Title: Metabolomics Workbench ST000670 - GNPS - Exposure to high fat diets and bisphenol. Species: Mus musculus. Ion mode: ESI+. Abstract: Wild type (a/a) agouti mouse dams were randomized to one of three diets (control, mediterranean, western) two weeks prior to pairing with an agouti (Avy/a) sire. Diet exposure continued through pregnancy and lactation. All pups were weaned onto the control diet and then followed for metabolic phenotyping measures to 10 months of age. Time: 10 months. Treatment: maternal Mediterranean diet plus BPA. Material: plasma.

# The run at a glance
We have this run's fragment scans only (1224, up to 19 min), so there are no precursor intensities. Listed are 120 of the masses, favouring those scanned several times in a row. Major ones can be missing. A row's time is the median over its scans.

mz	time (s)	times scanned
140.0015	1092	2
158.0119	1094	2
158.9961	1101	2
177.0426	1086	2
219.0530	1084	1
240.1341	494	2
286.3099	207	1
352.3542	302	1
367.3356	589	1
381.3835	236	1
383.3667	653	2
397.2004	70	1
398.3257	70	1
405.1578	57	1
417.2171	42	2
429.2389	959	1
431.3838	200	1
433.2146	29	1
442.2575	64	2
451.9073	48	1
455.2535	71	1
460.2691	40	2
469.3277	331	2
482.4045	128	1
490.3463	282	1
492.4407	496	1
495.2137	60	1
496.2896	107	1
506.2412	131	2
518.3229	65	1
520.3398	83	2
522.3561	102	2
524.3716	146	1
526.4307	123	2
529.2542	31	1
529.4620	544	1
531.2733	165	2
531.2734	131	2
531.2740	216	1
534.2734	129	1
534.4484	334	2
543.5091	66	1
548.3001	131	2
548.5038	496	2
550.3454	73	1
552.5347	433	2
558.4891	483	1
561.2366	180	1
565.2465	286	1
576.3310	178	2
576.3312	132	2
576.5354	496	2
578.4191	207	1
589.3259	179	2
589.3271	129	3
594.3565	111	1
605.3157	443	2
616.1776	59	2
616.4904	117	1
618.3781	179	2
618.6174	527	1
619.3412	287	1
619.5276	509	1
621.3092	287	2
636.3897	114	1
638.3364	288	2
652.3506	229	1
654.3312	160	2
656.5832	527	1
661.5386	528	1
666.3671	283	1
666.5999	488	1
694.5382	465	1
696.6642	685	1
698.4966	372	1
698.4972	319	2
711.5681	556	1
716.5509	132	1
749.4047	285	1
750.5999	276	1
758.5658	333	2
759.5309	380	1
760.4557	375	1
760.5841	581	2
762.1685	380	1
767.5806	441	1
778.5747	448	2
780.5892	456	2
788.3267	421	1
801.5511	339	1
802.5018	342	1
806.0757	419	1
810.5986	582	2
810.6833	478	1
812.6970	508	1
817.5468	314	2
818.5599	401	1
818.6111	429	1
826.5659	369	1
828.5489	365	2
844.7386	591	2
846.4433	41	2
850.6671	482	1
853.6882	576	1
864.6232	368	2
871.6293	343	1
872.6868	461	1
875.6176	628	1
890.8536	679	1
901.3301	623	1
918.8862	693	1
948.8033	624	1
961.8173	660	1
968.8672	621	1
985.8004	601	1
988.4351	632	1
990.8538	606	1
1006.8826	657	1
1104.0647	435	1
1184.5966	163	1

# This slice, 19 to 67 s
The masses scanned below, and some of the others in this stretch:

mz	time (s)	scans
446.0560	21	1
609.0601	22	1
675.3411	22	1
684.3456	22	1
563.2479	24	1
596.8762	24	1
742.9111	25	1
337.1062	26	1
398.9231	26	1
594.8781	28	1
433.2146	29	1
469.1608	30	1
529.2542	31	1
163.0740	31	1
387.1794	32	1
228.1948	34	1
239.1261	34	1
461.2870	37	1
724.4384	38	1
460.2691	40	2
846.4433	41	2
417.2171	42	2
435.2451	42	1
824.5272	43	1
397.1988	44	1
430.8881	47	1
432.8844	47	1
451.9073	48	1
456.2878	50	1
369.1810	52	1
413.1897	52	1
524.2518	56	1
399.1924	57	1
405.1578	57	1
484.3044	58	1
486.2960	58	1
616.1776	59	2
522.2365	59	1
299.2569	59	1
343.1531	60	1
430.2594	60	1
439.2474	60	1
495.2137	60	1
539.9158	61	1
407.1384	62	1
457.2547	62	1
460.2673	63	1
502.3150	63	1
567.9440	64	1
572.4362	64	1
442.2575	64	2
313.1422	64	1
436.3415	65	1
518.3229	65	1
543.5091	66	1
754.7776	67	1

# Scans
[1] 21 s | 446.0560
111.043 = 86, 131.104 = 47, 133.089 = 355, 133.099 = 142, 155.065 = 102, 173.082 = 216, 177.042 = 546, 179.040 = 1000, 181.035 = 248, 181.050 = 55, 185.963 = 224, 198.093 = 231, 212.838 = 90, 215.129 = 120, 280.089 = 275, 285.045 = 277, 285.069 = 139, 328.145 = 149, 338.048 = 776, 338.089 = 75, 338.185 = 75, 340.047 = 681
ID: Tentative formulas, best first: C15H21NNaO9S2+, score 0.10.

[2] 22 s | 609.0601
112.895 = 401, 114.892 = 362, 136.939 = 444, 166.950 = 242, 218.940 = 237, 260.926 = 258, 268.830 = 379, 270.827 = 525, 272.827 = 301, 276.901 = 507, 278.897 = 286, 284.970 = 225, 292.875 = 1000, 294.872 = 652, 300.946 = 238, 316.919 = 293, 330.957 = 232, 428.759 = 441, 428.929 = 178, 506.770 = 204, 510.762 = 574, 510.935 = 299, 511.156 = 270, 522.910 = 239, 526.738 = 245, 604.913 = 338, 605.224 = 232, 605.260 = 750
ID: Reads as inorganic or metal-containing ion.

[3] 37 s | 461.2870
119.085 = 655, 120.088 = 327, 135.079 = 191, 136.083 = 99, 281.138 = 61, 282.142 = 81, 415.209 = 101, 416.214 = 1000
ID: Tentative formulas, best first: C22H41N2O8+, score 0.08.

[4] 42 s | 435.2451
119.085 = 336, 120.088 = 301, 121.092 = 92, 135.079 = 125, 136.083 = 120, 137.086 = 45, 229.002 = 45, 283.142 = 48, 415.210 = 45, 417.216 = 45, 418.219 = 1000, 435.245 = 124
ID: Tentative formulas, best first: C18H35N4O8+, score 0.41; C21H36N2NaO6+, score 0.18; C23H35N2O6+, score 0.13. Mass differences fit NH3 to 418.219.

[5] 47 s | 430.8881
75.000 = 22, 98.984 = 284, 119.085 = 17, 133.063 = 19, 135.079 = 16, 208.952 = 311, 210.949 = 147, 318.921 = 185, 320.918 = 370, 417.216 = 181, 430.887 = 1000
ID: Reads as inorganic or metal-containing ion.

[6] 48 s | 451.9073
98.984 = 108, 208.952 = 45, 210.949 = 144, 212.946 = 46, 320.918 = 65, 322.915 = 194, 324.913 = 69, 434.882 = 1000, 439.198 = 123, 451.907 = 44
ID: Reads as inorganic or metal-containing ion.

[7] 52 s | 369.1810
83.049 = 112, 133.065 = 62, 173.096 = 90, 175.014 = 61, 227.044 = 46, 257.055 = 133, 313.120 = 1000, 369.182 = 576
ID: Tentative composition C21H25N2O4+.
Peak assignments: 83.049: C5H7O+; 133.065: C9H9O+; 173.096: C12H13O+; 227.044: C12H7N2O3+; 257.055: C13H9N2O4+; 313.120: C17H17N2O4+ (C4H8 lost); 369.182: C21H25N2O4+ precursor

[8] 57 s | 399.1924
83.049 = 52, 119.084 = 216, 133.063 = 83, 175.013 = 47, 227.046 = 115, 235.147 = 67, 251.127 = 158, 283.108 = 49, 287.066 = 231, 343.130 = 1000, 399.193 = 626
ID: Tentative formulas, best first: C22H27N2O5+, score 0.32. Mass differences fit C4H8 to 343.130.

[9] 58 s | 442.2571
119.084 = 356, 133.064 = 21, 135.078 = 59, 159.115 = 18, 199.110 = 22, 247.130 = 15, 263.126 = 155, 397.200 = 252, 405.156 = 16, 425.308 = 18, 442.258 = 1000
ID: Tentative composition C26H36NO5+.
Peak assignments: 119.084: C9H11+; 133.064: C9H9O+; 199.110: C14H15O+; 263.126: C15H19O4+; 397.200: C24H29O5+ (C2H7N lost); 442.258: C26H36NO5+ precursor

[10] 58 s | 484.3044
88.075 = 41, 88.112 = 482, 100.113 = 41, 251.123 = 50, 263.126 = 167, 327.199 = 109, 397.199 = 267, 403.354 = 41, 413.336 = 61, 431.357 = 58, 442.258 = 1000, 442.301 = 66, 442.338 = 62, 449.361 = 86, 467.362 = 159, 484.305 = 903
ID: Mass differences fit C3H6 to 442.258. Small ions: 88.112 C5H14N+.

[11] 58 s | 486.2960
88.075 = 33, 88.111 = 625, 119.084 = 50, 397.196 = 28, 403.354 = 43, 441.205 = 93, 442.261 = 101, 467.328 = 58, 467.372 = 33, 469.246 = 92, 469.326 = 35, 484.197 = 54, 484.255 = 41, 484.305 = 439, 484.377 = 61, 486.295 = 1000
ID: Small ions: 88.111 C5H14N+, 88.075 C4H10NO+.

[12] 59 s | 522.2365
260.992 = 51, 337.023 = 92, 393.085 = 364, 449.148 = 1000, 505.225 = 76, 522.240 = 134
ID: Tentative formulas, best first: C23H40NO10S+, score 0.20.

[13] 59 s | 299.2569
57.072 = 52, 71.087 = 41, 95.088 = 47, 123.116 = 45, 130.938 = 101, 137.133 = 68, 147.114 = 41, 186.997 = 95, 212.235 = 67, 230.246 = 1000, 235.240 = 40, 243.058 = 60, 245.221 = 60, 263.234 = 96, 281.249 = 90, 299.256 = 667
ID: Ion formula C18H35O3+; adduct and structure open. A better scan would help confirm this. Some main peaks are unassigned, so the spectrum may be mixed.

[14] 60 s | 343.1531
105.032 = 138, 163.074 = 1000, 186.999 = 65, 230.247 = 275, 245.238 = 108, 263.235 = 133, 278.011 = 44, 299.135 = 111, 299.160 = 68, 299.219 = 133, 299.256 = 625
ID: Likely Di(propylene glycol) dibenzoate, CC(COCC(C)OC(=O)c1ccccc1)OC(=O)c1ccccc1 or a close isomer (C20H22O5, [M+H]+).

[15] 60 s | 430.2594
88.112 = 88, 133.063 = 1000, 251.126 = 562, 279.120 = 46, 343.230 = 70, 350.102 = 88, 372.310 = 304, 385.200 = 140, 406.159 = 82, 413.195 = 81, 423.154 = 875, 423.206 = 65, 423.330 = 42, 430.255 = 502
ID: Mass differences fit C2H7N to 385.200. Small ions: 88.112 C5H14N+.

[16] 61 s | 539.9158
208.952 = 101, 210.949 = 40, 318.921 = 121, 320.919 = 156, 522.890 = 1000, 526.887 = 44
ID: Reads as inorganic or metal-containing ion.

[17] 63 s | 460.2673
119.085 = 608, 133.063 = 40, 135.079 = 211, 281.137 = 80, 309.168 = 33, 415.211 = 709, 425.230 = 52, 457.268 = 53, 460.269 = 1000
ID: Tentative composition C26H38NO6+.
Peak assignments: 119.085: C9H11+; 133.063: C9H9O+; 135.079: C9H11O+; 281.137: C15H21O5+; 309.168: C17H25O5+; 415.211: C24H31O6+ (C2H7N lost); 425.230: C26H33O5+ (H2O + NH3 lost); 460.269: C26H38NO6+ precursor

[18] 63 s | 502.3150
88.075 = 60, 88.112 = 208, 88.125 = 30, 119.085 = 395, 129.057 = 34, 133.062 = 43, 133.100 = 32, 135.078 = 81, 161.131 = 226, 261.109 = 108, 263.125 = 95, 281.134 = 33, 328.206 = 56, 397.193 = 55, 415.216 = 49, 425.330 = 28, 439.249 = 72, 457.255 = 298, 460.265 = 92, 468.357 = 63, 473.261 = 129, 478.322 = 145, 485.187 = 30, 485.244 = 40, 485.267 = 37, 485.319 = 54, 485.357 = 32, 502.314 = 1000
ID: Mass differences fit C3H6 to 460.265, C2H7N to 457.255. Small ions: 88.112 C5H14N+, 88.075 C4H10NO+.

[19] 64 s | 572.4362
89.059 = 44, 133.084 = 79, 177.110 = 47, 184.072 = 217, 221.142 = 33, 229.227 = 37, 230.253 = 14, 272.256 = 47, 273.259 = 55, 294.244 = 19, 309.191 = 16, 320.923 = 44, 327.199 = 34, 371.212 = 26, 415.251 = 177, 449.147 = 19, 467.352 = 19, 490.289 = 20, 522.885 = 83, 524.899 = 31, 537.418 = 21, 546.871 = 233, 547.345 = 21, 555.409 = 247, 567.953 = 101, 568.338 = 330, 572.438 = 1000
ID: Mass differences fit NH3 to 555.409. Small ions: 89.059 C4H9O2+.

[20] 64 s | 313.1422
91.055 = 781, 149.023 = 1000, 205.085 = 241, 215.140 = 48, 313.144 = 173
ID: Likely Benzyl butyl phthalate, CCCCOC(=O)c1ccccc1C(=O)OCc1ccccc1 or a close isomer (C19H20O4, [M+H]+). Likely class: Benzene and substituted derivatives.
Structure candidates for C19H20O4 [M+H]+, most likely first: Benzyl butyl phthalate, CCCCOC(=O)c1ccccc1C(=O)OCc1ccccc1 (0.45); other (0.55)
Peak assignments: 91.055: C7H7+; 149.023: C8H5O3+; 205.085: C12H13O3+; 313.144: C19H21O4+ precursor

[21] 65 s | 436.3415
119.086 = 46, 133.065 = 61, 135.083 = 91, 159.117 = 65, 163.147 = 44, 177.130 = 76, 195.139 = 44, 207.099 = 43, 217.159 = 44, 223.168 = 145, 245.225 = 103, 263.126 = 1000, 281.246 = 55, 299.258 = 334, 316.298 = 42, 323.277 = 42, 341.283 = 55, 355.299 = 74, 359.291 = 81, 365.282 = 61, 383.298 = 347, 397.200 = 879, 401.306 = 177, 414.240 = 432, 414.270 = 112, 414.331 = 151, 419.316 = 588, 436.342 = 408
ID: Tentative composition C26H46NO4+. Some main peaks are unassigned, so the spectrum may be mixed.

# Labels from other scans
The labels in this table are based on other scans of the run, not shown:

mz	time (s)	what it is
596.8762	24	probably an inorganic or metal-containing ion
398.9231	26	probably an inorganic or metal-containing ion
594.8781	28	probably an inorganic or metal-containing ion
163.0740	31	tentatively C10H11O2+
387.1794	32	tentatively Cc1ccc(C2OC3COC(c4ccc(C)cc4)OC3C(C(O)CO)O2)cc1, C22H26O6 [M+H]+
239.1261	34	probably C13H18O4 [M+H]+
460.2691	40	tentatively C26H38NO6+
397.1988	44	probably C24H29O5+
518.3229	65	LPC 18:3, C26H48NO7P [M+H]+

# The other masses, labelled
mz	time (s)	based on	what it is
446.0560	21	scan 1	no label
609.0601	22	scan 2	probably an inorganic or metal-containing ion
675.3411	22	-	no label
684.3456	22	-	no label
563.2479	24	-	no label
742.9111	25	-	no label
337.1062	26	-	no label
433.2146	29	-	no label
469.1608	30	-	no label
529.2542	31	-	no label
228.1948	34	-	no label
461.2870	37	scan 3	no label
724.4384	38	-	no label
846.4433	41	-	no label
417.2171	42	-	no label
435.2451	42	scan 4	no label
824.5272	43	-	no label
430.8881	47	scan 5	probably an inorganic or metal-containing ion
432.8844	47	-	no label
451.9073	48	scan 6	probably an inorganic or metal-containing ion
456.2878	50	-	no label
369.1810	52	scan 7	tentatively C21H25N2O4+
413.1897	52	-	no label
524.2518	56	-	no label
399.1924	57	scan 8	no label
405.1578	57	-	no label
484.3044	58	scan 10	no label
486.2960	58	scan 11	no label
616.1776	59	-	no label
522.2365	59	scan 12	no label
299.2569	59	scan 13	probably C18H35O3+ (the spectrum may be mixed)
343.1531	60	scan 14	likely Di(propylene glycol) dibenzoate or an isomer, C20H22O5 [M+H]+, usually a lab contaminant
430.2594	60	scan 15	no label
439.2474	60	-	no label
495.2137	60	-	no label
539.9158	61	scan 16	probably an inorganic or metal-containing ion
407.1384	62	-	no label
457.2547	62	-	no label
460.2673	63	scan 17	tentatively C26H38NO6+
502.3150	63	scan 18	no label
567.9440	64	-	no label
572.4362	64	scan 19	no label
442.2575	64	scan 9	tentatively C26H36NO5+
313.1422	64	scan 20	likely Benzyl butyl phthalate or an isomer, C19H20O4 [M+H]+, usually a lab contaminant
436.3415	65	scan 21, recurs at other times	tentatively C26H46NO4+ (the spectrum may be mixed) (perhaps background, or a peak's tail)
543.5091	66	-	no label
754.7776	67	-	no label